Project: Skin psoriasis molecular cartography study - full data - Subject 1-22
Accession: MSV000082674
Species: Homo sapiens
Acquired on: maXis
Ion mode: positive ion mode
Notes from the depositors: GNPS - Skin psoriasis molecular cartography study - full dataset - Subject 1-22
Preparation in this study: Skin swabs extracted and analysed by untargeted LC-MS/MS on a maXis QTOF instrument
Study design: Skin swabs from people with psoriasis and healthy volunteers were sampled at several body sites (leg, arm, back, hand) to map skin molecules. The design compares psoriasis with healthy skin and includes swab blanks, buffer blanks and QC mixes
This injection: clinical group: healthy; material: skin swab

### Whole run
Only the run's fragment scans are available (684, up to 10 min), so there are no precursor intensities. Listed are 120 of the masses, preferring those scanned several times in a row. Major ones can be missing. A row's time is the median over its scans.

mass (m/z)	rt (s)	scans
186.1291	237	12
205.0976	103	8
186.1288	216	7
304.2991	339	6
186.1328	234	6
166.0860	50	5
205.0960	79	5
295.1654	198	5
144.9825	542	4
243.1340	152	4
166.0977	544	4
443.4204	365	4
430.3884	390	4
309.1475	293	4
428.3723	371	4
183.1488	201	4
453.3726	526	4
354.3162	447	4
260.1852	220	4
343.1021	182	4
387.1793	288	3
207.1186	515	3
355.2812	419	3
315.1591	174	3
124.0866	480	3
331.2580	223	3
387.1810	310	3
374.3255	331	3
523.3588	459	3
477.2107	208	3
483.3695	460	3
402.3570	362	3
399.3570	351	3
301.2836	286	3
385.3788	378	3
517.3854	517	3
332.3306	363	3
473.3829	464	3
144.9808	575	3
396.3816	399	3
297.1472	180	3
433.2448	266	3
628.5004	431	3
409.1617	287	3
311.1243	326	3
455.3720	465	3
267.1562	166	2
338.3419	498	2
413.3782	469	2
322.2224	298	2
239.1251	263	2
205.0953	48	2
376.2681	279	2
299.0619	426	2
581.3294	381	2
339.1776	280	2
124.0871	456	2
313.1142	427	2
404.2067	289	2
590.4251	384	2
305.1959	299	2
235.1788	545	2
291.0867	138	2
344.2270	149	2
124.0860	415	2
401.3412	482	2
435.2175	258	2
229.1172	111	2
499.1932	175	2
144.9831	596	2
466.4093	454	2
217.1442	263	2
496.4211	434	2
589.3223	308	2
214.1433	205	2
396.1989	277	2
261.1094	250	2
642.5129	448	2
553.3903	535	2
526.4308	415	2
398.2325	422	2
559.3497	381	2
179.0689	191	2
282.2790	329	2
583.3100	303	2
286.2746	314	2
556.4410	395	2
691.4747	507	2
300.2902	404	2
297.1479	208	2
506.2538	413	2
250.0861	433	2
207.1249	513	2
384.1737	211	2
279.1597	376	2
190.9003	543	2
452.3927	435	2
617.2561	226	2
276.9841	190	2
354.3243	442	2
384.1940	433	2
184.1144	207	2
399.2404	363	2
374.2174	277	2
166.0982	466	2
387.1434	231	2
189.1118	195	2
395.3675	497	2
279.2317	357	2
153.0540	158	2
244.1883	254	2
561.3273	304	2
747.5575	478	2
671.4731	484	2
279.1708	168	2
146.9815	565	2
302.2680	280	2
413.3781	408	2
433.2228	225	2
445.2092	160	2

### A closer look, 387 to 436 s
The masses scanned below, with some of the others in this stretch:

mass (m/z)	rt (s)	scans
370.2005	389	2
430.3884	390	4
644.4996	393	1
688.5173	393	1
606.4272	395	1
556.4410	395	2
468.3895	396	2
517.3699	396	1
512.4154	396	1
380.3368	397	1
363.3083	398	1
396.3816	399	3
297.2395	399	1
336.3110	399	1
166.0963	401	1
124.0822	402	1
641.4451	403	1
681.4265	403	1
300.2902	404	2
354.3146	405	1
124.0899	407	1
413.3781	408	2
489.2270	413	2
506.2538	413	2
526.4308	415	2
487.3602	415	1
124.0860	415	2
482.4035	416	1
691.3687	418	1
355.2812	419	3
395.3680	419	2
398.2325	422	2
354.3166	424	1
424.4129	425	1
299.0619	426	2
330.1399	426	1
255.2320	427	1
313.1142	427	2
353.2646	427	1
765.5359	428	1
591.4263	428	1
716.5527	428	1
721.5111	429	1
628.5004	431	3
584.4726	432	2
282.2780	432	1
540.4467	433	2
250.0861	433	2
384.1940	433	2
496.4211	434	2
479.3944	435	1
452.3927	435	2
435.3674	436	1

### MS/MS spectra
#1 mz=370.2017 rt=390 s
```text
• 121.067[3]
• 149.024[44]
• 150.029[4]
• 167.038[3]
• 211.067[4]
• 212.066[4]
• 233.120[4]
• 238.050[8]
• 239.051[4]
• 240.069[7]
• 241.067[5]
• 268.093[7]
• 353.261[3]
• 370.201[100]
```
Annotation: Best ion formula, uncertain: C22H28NO4+. Estimated probability 0.83.
Peaks:
  370.201 = precursor
  149.024 = C8H5O3+

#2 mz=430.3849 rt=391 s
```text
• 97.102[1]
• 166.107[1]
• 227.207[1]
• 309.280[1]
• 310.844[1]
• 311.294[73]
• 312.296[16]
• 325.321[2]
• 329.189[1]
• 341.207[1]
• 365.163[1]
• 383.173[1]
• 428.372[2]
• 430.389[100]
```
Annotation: [M]+ of C25H52NO4; a weak lead is bis(2-hydroxyethyl)-methyl-(2-octadecanoyloxyethyl)azanium, CCCCCCCCCCCCCCCCCC(=O)OCC[N+](C)(CCO)CCO or something close to it. Estimated probability 0.60.
Peaks:
  430.389 = precursor
  311.294 = C20H39O2+

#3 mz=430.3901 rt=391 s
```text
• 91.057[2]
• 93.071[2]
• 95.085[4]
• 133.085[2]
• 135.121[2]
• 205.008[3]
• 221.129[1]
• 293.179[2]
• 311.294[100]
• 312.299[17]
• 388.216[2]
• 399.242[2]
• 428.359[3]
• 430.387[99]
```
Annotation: [M]+ of C25H52NO4; a weak lead is bis(2-hydroxyethyl)-methyl-(2-octadecanoyloxyethyl)azanium, CCCCCCCCCCCCCCCCCC(=O)OCC[N+](C)(CCO)CCO or something close to it. Estimated probability 0.60.
Peaks:
  430.387 = precursor
  311.294 = C20H39O2+

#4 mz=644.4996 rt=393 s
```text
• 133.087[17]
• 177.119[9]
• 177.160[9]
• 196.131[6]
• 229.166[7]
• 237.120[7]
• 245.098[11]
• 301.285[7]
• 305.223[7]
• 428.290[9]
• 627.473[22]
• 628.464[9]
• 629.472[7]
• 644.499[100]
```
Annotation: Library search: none. No formula scored well. Neutral losses: NH3 to 627.473.

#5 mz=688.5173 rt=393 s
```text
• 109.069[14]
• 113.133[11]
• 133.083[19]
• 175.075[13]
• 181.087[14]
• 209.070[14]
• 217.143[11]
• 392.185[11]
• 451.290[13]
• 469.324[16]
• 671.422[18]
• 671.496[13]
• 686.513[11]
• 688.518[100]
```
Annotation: Best ion formula, uncertain: C34H74NO12+. This scan alone may not settle the call.

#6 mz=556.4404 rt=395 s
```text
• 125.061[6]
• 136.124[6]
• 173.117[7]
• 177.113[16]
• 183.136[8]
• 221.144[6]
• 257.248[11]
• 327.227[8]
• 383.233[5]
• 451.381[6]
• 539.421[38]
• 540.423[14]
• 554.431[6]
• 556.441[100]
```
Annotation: Best ion formula, uncertain: C28H62NO9+. This scan alone may not settle the call.

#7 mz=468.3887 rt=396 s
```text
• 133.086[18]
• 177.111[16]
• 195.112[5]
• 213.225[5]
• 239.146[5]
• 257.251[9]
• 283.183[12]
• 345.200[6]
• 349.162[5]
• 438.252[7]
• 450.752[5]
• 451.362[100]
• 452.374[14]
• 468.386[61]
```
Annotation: Likely formula C24H50O7 ([M+NH4]+, ion C24H54NO7+). Estimated probability 0.75.
Peaks:
  451.362 = C24H51O7+
Candidates for C24H50O7 [M+NH4]+, with the chance of each:
  38% Hexaethylene glycol monododecyl ether, CCCCCCCCCCCCOCCOCCOCCOCCOCCOCCO
  62% other

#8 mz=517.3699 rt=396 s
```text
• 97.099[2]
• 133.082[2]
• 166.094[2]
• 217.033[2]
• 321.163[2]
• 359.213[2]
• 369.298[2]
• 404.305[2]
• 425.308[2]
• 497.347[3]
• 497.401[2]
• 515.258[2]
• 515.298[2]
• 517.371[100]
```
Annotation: Best ion formula, uncertain: C26H54NaO8+. This ion alone may not settle the call.

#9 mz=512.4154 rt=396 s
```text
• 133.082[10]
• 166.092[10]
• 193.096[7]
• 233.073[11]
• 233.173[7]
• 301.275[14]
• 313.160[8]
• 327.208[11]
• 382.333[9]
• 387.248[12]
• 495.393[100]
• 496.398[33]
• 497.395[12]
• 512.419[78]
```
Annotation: Ion formula C26H58NO8+; adduct and structure open. This scan alone may not settle the call.

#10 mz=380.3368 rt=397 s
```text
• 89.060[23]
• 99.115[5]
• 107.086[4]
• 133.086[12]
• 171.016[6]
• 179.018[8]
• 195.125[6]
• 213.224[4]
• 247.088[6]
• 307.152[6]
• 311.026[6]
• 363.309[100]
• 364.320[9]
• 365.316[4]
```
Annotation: [M+NH4]+ of C20H42O5; probably 3,6,9,12-Tetraoxatetracosan-1-ol, CCCCCCCCCCCCOCCOCCOCCOCCO or a near isomer. Estimated probability 0.81.
Peaks:
  363.309 = C20H43O5+
  107.086 = C8H11+

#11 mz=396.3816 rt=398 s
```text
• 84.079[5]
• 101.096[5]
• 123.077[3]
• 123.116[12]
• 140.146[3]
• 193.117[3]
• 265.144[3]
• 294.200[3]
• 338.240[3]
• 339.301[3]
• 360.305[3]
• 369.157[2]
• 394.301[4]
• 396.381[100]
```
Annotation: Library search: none. Ranked ion formulas (unconfirmed): C25H50NO2+, score 0.25. Fragments with one fitting formula: 84.079 C5H10N+. Commonly read as 84.079 (lysine or pipecolate immonium), though other structures fit.

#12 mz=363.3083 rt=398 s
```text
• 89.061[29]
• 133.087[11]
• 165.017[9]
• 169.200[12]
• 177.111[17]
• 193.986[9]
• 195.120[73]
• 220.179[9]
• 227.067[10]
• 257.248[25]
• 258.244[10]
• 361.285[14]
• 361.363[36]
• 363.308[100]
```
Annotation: Comes out with scan 10, and together they fit one molecule, C20H42O5, as [M+NH4]+ there and [M+H]+ here. That would make the ion C20H43O5+.

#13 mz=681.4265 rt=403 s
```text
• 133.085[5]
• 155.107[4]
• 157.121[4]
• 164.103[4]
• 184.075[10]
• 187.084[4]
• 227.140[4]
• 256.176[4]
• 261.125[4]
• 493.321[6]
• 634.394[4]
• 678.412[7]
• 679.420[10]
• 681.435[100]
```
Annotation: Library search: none. No formula scored well. Fragments with one fitting formula: 155.107 C9H15O2+.

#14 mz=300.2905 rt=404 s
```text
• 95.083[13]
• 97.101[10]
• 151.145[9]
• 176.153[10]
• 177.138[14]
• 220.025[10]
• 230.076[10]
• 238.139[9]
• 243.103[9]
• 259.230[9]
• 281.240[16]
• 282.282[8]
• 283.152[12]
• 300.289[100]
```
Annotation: Likely formula C18H37NO2 ([M+H]+, ion C18H38NO2+).

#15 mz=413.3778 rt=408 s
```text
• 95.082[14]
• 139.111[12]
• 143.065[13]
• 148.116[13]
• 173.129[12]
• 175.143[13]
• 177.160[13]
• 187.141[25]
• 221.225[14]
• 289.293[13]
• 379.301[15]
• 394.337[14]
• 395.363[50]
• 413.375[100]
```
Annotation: Ion formula C29H49O+; adduct and structure open.

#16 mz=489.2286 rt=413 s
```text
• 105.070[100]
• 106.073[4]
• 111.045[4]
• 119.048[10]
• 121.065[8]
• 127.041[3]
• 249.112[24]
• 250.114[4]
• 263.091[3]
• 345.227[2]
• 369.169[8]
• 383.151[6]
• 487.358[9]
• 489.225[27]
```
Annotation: Best ion formula, uncertain: C30H33O6+. This ion alone may not settle the call. Estimated probability 0.79.
Peaks:
  489.225 = precursor
  383.151 = C22H23O6+
  369.169 = C22H25O5+
  249.112 = C14H17O4+
  121.065 = C8H9O+
  111.045 = C6H7O2+
  105.070 = C8H9+

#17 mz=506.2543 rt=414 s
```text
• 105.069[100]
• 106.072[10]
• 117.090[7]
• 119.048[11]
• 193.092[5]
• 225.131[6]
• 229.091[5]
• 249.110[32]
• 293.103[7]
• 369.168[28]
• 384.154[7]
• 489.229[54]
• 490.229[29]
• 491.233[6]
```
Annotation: Likely formula C30H32O6 ([M+NH4]+, ion C30H36NO6+). Estimated probability 0.89.
Peaks:
  489.229 = C30H33O6+
  369.168 = C22H25O5+
  293.103 = C15H17O6+
  119.048 = C8H7O+
  117.090 = C6H13O2+
  105.069 = C8H9+
Candidates for C30H32O6 [M+NH4]+, with the chance of each:
  22% Cc1ccc(C2OCC(C3OC(c4ccc(C)cc4)OC4COC(c5ccc(C)cc5)OC43)O2)cc1
  78% other

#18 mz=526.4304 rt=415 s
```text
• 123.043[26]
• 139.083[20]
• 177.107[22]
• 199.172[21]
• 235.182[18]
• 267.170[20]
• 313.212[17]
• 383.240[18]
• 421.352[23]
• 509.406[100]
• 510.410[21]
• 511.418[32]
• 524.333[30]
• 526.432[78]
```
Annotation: Best ion formula, uncertain: C27H60NO8+. This scan alone may not settle the call.

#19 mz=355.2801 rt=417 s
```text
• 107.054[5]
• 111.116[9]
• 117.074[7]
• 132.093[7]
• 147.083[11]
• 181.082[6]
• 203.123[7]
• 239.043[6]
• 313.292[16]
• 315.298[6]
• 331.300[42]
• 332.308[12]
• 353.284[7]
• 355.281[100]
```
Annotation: Best ion formula, uncertain: C19H40NaO4+. This ion alone may not settle the call.

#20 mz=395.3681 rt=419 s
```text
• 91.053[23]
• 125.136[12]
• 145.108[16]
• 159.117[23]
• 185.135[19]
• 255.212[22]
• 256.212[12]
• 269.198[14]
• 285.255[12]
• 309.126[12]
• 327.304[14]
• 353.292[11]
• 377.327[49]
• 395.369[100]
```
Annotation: Best ion formula, uncertain: C29H47+. This scan alone may not settle the call.

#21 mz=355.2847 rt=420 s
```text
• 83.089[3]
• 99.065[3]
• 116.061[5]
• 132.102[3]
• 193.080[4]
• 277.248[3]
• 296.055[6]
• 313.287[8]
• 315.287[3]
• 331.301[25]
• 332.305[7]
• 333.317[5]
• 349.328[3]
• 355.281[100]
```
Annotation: Best ion formula, uncertain: C21H39O4+. This scan alone may not settle the call.

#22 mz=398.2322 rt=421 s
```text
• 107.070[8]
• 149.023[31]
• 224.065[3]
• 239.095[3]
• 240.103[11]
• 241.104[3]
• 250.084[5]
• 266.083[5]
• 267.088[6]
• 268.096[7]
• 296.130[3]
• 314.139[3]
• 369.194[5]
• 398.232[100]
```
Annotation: Tentative: Diethylamino hydroxybenzoyl hexyl benzoate (C24H31NO4, [M+H]+), c1(C(=O)c2ccc(N(CC)CC)cc2O)ccccc1C(=O)OCCCCCC, or a close isomer.
Peaks:
  398.232 = precursor
  369.194 = C22H27NO4+•
  314.139 = C18H20NO4+
  268.096 = C16H14NO3+
  267.088 = C16H13NO3+•
  240.103 = C15H14NO2+
  239.095 = C15H13NO2+•
  149.023 = C8H5O3+

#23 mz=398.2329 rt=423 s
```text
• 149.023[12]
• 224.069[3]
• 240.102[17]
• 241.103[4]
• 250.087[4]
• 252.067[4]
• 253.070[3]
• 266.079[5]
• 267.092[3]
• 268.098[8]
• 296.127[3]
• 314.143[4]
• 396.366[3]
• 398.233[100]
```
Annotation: [M+H]+ of C24H31NO4; best candidate, uncertain: Diethylamino hydroxybenzoyl hexyl benzoate, CCCCCCOC(=O)c1ccccc1C(=O)c1ccc(N(CC)CC)cc1O. Estimated probability 0.59.
Peaks:
  398.233 = precursor
  296.127 = C18H18NO3+
  268.098 = C16H14NO3+
  240.102 = C15H14NO2+
  224.069 = C14H10NO2+
  149.023 = C8H5O3+
Candidates for C24H31NO4 [M+H]+, with the chance of each:
  59% Diethylamino hydroxybenzoyl hexyl benzoate, CCCCCCOC(=O)c1ccccc1C(=O)c1ccc(N(CC)CC)cc1O
  4% hexyl 2-[5-(diethylamino)-2-hydroxybenzoyl]benzoate, CCCCCCOC(=O)c1ccccc1C(=O)c1cc(N(CC)CC)ccc1O
  3% 2-[4-[ethyl(octyl)amino]-2-hydroxybenzoyl]benzoic acid, CCCCCCCCN(CC)c1ccc(C(=O)c2ccccc2C(=O)O)c(O)c1
  34% other

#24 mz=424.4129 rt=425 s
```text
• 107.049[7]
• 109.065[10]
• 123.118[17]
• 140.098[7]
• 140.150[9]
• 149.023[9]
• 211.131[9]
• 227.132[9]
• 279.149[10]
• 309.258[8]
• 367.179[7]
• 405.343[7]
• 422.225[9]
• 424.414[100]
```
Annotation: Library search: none. No formula scored well. Fragments with one fitting formula: 123.118 C9H15+.

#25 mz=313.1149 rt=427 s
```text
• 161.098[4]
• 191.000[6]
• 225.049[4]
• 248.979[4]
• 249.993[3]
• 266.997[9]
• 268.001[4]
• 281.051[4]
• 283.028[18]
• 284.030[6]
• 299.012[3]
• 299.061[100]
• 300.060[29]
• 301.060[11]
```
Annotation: Likely siloxane background ion. Estimated probability 0.95.

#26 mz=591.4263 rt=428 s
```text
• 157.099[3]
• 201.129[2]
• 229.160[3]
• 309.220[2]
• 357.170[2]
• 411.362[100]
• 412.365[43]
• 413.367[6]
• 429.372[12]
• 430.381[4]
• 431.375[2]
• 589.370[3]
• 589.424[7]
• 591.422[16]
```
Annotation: Likely formula C35H58O7 ([M+H]+, ion C35H59O7+). Estimated probability 0.93.
Peaks:
  591.422 = precursor
  429.372 = C29H49O2+
  411.362 = C29H47O+
Candidates for C35H58O7 [M+H]+, with the chance of each:
  47% CCC(CCC(C)C1CCC2C3C(=O)C=C4CC(OC5OC(CO)C(O)C(O)C5O)CCC4(C)C3CCC12C)C(C)C
  53% other

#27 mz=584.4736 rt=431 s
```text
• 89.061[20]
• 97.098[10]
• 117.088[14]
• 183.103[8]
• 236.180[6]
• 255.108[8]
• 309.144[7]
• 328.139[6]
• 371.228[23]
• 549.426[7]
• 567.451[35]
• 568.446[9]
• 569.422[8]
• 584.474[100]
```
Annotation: Best ion formula, uncertain: C30H66NO9+.

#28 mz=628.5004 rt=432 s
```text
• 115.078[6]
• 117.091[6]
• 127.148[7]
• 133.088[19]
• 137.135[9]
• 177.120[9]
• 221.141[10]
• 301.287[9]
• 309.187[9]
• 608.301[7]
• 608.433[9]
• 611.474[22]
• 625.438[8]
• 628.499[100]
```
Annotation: Best ion formula, uncertain: C32H70NO10+. This scan alone may not settle the call. Estimated probability 0.72.
Peaks:
  628.499 = precursor
  611.474 = C32H67O10+
  301.287 = C22H37+
  221.141 = C13H19NO2+•
  127.148 = C9H19+
  117.091 = C6H13O2+

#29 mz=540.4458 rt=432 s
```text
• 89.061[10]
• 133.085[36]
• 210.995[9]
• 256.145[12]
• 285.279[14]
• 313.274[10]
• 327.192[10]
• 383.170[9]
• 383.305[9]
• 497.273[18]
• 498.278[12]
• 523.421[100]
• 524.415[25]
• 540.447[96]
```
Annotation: Best ion formula, uncertain: C28H62NO8+. This scan alone may not settle the call. Estimated probability 0.74.
Peaks:
  540.447 = precursor
  524.415 = C27H58NO8+
  523.421 = C28H59O8+
  285.279 = C18H37O2+

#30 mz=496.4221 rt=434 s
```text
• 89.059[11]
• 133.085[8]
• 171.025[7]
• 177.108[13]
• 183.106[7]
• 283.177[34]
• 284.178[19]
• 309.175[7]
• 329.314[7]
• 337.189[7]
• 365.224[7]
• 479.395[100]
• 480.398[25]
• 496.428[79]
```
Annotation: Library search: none. No formula scored well. Neutral losses: NH3 to 479.395. Fragments with one fitting formula: 89.059 C4H9O2+.

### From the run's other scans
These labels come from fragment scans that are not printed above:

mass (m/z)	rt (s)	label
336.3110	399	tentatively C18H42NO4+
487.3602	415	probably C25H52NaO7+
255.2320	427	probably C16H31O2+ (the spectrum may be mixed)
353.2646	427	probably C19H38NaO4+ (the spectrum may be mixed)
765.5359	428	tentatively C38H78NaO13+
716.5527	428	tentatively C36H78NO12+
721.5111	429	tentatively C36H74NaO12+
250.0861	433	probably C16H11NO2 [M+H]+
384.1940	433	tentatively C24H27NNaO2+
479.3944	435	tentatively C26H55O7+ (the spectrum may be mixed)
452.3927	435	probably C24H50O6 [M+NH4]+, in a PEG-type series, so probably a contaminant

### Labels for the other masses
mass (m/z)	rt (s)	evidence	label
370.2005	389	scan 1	tentatively C22H28NO4+
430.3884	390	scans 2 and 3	tentatively bis(2-hydroxyethyl)-methyl-(2-octadecanoyloxyethyl)azanium or an isomer, C25H52NO4 [M]+, usually a lab contaminant
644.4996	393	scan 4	unknown
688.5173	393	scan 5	tentatively C34H74NO12+
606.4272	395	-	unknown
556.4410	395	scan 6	tentatively C28H62NO9+
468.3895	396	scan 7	probably C24H50O7 [M+NH4]+
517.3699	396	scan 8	tentatively C26H54NaO8+
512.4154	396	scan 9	probably C26H58NO8+
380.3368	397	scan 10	likely 3,6,9,12-Tetraoxatetracosan-1-ol or an isomer, C20H42O5 [M+NH4]+, usually a lab contaminant
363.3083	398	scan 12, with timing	probably [M+H]+ of the molecule that gives 380.3368 (likely 3,6,9,12-Tetraoxatetracosan-1-ol or an isomer), usually a lab contaminant
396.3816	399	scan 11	unknown
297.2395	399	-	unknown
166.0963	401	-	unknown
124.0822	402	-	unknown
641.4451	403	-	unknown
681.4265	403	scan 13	unknown
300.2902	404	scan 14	probably C18H37NO2 [M+H]+
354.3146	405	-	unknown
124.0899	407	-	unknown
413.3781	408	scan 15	probably C29H49O+
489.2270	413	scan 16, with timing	probably [M+H]+ of the molecule that gives 506.2538 (C30H32O6)
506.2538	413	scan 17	probably C30H32O6 [M+NH4]+
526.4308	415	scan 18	tentatively C27H60NO8+
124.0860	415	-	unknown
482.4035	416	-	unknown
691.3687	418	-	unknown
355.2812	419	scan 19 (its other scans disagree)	tentatively C19H40NaO4+
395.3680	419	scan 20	tentatively C29H47+
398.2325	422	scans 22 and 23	tentatively Diethylamino hydroxybenzoyl hexyl benzoate or an isomer, C24H31NO4 [M+H]+
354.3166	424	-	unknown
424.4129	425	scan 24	unknown
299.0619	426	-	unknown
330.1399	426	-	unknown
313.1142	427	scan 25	probably a siloxane background ion
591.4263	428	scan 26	probably C35H58O7 [M+H]+
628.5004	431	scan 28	tentatively C32H70NO10+, in a PEG-type series, so probably a contaminant
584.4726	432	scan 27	tentatively C30H66NO9+, in a PEG-type series, so probably a contaminant
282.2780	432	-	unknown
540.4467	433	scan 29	tentatively C28H62NO8+, in a PEG-type series, so probably a contaminant
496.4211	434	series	probably an ethoxylated polymer, in a series 44.026 Da apart in neutral mass
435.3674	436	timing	probably [M+H]+ of the molecule that gives 452.3927 (C24H50O6), in a PEG-type series, so probably a contaminant

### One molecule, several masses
- At 397 s, 2 masses probably come from one molecule, likely 3,6,9,12-Tetraoxatetracosan-1-ol or an isomer (C20H42O5), usually a lab contaminant: 380.3368 [M+NH4]+ and 363.3083 [M+H]+.
- At 413 s, 2 masses probably come from one molecule, C30H32O6: 506.2538 [M+NH4]+ and 489.2270 [M+H]+.
- At 435 s, 2 masses probably come from one molecule, C24H50O6, in a PEG-type series, so probably a contaminant: 452.3927 [M+NH4]+ and 435.3674 [M+H]+.